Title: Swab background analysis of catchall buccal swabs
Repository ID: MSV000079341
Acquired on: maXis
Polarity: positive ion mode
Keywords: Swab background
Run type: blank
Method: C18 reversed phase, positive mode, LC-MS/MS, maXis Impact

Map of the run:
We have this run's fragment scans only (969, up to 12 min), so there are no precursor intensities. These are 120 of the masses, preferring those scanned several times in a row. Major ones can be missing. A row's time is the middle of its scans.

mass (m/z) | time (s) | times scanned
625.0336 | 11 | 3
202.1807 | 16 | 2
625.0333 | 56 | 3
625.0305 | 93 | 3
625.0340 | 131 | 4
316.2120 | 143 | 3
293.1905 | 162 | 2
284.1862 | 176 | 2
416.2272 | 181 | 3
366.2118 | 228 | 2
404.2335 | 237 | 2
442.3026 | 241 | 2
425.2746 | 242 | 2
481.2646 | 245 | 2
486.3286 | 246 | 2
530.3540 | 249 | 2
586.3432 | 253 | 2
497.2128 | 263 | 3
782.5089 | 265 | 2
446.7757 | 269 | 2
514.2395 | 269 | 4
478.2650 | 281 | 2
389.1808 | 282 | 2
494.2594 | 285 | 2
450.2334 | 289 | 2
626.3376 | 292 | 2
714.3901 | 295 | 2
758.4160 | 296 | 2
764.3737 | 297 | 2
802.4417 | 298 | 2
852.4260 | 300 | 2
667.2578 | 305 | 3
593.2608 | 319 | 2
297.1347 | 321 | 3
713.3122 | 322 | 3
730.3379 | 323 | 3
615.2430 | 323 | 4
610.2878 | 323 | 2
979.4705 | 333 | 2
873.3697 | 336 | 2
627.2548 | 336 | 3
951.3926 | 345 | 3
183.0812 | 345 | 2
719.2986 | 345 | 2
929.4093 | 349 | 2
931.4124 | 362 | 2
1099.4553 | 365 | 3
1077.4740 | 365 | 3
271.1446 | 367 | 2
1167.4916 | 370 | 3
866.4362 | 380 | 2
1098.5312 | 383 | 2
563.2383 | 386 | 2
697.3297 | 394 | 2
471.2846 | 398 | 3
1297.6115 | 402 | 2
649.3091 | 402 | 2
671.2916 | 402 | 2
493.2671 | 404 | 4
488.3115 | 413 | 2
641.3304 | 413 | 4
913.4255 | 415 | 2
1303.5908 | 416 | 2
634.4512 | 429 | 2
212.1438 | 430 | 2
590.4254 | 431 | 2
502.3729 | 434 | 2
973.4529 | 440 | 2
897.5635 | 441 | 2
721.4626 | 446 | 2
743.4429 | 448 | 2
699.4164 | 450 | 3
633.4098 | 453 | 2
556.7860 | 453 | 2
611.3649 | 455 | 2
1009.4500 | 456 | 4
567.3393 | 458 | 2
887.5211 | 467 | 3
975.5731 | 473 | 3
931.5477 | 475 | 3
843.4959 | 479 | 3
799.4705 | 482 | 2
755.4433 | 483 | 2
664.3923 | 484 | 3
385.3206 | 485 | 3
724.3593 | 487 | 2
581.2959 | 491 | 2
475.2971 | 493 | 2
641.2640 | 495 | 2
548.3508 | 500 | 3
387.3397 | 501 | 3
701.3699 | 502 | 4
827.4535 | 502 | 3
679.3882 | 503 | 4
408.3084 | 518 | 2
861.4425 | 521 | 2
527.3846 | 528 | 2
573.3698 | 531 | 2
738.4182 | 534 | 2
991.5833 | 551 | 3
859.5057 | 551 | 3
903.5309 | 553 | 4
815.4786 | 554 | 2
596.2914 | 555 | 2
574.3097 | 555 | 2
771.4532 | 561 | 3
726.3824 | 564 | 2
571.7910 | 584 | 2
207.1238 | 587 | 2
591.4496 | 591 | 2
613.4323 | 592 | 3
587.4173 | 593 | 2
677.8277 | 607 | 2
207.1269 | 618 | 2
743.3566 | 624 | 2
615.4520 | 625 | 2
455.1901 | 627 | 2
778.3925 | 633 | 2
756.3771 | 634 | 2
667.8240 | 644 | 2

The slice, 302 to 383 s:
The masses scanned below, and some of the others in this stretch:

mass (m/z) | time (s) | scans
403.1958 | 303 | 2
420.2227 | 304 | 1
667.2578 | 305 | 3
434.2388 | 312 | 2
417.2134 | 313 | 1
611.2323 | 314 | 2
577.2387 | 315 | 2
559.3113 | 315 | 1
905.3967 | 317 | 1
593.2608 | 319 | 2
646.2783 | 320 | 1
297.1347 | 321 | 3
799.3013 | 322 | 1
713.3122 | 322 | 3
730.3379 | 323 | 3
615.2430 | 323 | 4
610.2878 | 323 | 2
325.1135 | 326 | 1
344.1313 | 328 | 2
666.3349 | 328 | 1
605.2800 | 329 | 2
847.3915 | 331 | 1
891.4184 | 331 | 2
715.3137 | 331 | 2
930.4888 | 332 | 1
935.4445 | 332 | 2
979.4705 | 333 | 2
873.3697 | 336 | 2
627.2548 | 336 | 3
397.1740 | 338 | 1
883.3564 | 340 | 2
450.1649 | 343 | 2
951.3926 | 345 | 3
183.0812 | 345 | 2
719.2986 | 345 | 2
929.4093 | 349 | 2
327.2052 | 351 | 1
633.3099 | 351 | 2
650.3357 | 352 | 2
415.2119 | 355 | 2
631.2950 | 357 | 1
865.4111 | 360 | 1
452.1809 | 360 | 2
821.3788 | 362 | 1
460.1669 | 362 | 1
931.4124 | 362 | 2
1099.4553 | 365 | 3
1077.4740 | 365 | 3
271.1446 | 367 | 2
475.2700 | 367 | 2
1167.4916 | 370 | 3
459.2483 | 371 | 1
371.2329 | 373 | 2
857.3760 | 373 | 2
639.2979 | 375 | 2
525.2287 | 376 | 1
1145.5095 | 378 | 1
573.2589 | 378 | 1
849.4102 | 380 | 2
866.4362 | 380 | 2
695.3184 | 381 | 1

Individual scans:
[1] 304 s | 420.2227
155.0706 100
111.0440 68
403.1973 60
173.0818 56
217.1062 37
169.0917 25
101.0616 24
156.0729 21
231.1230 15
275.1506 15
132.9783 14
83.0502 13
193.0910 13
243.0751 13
C19H34NO9+; most likely C19H30O9 as [M+NH4]+. No structure assigned. A better scan would help confirm this.

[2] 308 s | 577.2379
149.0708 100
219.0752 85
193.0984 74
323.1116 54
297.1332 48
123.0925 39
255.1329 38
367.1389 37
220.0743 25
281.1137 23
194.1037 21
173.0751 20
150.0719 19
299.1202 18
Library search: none. Tentative formulas, best first: C27H37N4O8S+ 0.17. By mass alone: 123.0925 C7H11N2+.

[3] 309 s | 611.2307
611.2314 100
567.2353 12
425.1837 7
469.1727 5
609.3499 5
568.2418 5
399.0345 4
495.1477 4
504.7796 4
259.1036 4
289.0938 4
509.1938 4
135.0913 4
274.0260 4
Level 4: C33H33F3N2O6 | [M+H]+.

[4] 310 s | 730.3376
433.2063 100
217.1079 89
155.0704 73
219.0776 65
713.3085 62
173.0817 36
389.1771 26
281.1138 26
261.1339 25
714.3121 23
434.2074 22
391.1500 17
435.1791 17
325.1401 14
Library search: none. Tentative formulas, best first: C40H48N3O10+ 0.37; C33H52N3O15+ 0.22. Mass differences fit NH3 to 713.3085.

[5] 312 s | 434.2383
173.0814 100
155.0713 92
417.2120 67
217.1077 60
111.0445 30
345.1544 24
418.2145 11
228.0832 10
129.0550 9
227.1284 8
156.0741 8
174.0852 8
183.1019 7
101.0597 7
Fragment formulas: 417.2120 C20H33O9+, 345.1544 C16H25O8+, 217.1077 C10H17O5+, 173.0814 C8H13O4+, 155.0713 C8H11O3+, 111.0445 C6H7O2+. C20H36NO9+; most likely C20H32O9 as [M+NH4]+. No structure assigned.
Possible structures for C20H32O9 [M+NH4]+ (probability): O=C1CCCCC(=O)OCCOCCOC(=O)CCCCC(=O)OCCCCO1 (in silico) 15%; other 85%

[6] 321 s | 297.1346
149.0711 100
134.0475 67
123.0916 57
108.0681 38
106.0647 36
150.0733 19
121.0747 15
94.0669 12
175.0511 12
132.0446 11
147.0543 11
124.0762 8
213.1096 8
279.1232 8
Possibly a dimer of the ion at 149.0711. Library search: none. No confident formula. By mass alone: 94.0669 C6H8N+.

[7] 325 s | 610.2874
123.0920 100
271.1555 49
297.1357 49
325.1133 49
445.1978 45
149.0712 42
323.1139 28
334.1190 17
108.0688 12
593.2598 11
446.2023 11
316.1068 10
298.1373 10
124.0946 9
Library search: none. Tentative formulas, best first: C36H40N3O6+ 0.11. Mass differences fit NH3 to 593.2598.

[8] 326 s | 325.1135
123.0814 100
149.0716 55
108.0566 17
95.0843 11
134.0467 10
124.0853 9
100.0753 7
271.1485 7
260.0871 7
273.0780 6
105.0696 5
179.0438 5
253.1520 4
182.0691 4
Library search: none. Tentative formulas, best first: C13H17N4O6+ 0.31.

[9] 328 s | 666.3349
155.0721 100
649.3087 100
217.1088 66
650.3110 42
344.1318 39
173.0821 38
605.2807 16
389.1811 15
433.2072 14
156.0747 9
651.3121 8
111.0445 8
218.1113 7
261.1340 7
C30H52NO15+; most likely C30H48O15 as [M+NH4]+. No structure assigned. Likely class: Carboxylic acids and derivatives.
Possible structures for C30H48O15 [M+NH4]+ (probability): O=C1CCCCC(=O)OCCOCCOC(=O)CCCCC(=O)OCCOCCOC(=O)CCCCC(=O)OCCOCCO1 (in silico) 21%; other 79%

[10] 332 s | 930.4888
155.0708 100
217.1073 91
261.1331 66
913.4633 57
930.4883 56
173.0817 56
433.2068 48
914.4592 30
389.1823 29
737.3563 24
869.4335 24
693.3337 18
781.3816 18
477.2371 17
Best ion formula, uncertain: C42H76NO21+.

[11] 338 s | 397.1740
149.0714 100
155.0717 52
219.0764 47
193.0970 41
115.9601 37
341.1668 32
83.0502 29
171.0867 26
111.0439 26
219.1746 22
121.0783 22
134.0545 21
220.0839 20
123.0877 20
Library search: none. No confident formula.

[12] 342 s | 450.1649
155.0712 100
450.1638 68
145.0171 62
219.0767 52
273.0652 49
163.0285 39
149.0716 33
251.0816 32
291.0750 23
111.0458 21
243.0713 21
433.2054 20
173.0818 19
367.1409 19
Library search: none. Tentative formulas, best first: C24H24N3O6+ 0.15. By mass alone: 111.0458 C6H7O2+.

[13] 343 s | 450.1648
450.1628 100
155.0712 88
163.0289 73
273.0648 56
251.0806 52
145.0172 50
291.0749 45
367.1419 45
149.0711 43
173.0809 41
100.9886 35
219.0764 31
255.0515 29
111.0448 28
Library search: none. Tentative formulas, best first: C24H24N3O6+ 0.14.

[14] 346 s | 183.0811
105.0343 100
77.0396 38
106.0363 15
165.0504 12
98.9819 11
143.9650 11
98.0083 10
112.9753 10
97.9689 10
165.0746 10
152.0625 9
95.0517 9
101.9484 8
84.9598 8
C13H11O+; most likely C13H10O as [M+H]+. No structure assigned.
Possible structures for C13H10O [M+H]+ (probability): Benzophenone, O=C(c1ccccc1)c1ccccc1 34%; 1-phenylhepta-2,4-diyn-1-one, CCC#CC#CC(=O)c1ccccc1 3%; other 63%

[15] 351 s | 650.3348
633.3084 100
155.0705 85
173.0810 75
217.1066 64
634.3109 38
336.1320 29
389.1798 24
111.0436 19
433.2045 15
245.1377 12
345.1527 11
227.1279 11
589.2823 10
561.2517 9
Composition C30H52NO14+; not identified further. Likely class: Carboxylic acids and derivatives.

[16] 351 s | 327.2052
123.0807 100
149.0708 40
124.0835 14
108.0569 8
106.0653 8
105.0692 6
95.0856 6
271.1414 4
Fragment formulas: 149.0708 C8H9N2O+, 123.0807 C8H11O+, 106.0653 C7H8N+, 105.0692 C8H9+. C20H27N2O2+; most likely C20H26N2O2 as [M+H]+. No structure assigned. Likely class: Benzene and substituted derivatives.

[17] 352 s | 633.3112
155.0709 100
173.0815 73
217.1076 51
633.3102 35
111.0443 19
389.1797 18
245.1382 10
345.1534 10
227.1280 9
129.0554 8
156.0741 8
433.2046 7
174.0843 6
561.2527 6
Assigned product ions: 217.1076 C10H17O5+, 173.0815 C8H13O4+, 155.0709 C8H11O3+, 111.0443 C6H7O2+. Best ion formula, uncertain: C30H49O14+.

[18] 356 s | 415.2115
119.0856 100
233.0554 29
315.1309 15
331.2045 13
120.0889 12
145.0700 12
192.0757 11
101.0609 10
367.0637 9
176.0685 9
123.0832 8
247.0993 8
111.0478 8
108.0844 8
Best ion formula, uncertain: C22H32NaO6+.
Possible structures for C22H32O6 [M+Na]+ (probability): CC(=O)OCC(=CC(=O)O)CCC1C(C=O)=CC(O)C2C(C)(C)CCCC12C 31%; other 69%

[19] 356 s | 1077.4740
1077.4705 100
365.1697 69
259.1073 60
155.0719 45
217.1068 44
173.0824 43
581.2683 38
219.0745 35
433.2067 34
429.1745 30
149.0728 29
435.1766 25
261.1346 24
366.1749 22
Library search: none. No confident formula.

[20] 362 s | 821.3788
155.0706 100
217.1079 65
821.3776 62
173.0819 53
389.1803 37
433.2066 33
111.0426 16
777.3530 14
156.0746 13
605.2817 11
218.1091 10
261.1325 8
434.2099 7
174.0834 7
Fragments: 777.3530 C36H57O18+, 389.1803 C18H29O9+, 217.1079 C10H17O5+, 173.0819 C8H13O4+, 155.0706 C8H11O3+, 111.0426 C6H7O2+. Best ion formula, uncertain: C38H61O19+.
Possible structures for C38H60O19 [M+H]+ (probability): O=C1CCCCC(=O)OCCOCCOC(=O)CCCCC(=O)OCCOC(=O)CCCCC(=O)OCCOCCOC(=O)CCCCC(=O)OCCOCCO1 (in silico) 18%; other 82%

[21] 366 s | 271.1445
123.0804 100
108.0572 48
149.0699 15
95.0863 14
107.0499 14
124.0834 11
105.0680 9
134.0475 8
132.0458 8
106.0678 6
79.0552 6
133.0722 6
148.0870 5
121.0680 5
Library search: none. No confident formula. By mass alone: 95.0863 C7H11+, 79.0552 C6H7+.

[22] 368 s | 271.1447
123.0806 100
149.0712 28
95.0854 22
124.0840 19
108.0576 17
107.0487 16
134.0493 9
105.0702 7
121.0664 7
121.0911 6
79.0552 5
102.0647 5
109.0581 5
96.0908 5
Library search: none. Tentative formulas, best first: C16H19N2O2+ 0.70. The first would be C16H18N2O2 as [M+H]+. If C16H19N2O2+: fragment formulas: 149.0712 C8H9N2O+, 123.0806 C8H11O+, 121.0664 C8H9O+, 107.0487 C7H7O+, 105.0702 C8H9+, 95.0854 C7H11+.

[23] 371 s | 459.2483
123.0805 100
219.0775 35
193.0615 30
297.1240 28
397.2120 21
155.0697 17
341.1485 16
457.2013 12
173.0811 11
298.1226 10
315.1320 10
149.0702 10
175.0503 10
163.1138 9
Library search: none. Tentative formulas, best first: C25H35N2O6+ 0.14.

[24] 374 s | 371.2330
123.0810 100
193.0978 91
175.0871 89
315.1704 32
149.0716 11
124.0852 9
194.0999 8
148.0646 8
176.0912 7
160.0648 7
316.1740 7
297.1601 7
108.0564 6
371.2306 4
C22H31N2O3+; most likely C22H30N2O3 as [M+H]+. No structure assigned.

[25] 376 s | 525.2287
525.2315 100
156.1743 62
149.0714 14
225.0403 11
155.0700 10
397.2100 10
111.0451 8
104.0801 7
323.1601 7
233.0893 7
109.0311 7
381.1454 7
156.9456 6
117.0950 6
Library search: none. No confident formula. By mass alone: 156.1743 C10H22N+, 104.0801 C3H10N3O+.

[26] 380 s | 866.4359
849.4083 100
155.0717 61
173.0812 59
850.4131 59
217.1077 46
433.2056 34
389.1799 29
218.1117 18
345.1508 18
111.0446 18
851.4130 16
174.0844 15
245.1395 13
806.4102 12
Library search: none. No confident formula. Mass differences fit NH3 to 849.4083, C2H4O2 to 806.4102.

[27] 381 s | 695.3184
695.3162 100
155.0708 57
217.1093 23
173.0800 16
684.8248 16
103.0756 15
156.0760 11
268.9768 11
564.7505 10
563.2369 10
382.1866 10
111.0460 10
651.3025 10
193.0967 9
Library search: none. No confident formula. By mass alone: 111.0460 C6H7O2+.

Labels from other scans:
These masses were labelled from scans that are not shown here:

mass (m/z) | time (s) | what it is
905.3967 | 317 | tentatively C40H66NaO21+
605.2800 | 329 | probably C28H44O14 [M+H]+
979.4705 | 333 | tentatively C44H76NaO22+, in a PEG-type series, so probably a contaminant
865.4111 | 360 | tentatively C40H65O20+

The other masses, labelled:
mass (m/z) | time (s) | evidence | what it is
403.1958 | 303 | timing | probably [M+H]+ of the molecule that gives 420.2227 (C19H30O9)
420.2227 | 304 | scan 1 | probably C19H30O9 [M+NH4]+
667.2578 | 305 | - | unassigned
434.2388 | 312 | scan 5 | probably C20H32O9 [M+NH4]+
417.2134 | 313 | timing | probably [M+H]+ of the molecule that gives 434.2388 (C20H32O9)
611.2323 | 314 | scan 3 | probably C33H33F3N2O6 [M+H]+
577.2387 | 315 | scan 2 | unassigned
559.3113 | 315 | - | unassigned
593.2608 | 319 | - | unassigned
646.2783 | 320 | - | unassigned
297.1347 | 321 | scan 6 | unassigned
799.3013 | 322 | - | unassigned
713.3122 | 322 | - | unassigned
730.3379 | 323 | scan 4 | unassigned
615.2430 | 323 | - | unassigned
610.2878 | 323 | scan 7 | unassigned
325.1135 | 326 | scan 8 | unassigned
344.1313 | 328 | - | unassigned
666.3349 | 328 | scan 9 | probably C30H48O15 [M+NH4]+
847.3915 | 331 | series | likely an ethoxylated polymer, in a series 44.026 Da apart in neutral mass
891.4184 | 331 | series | likely an ethoxylated polymer, in a series 44.026 Da apart in neutral mass
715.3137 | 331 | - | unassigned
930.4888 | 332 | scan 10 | tentatively C42H76NO21+
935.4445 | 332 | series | likely an ethoxylated polymer, in a series 44.026 Da apart in neutral mass
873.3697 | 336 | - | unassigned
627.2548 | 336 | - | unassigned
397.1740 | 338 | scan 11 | unassigned
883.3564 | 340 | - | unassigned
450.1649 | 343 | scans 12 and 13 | unassigned
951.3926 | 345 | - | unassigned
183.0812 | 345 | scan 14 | probably C13H10O [M+H]+
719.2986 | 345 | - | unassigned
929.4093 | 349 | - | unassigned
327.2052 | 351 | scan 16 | probably C20H26N2O2 [M+H]+
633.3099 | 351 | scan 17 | tentatively C30H49O14+
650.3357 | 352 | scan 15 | C30H52NO14+
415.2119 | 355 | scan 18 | tentatively C22H32NaO6+
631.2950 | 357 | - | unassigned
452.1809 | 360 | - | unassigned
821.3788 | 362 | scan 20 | tentatively C38H61O19+
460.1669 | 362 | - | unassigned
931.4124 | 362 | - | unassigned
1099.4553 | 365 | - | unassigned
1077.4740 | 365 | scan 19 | unassigned
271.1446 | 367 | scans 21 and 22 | unassigned
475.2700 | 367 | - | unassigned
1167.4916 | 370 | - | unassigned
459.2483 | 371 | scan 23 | unassigned
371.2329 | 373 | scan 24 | probably C22H30N2O3 [M+H]+
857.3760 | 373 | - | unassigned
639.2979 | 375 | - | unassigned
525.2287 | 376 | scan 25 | unassigned
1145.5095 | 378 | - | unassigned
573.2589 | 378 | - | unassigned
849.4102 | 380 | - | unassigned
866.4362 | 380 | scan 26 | unassigned
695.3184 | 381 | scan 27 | unassigned

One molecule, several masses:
- At 304 s, 2 masses probably come from one molecule, C19H30O9: 420.2227 [M+NH4]+ and 403.1958 [M+H]+.
- At 312 s, 2 masses probably come from one molecule, C20H32O9: 434.2388 [M+NH4]+ and 417.2134 [M+H]+.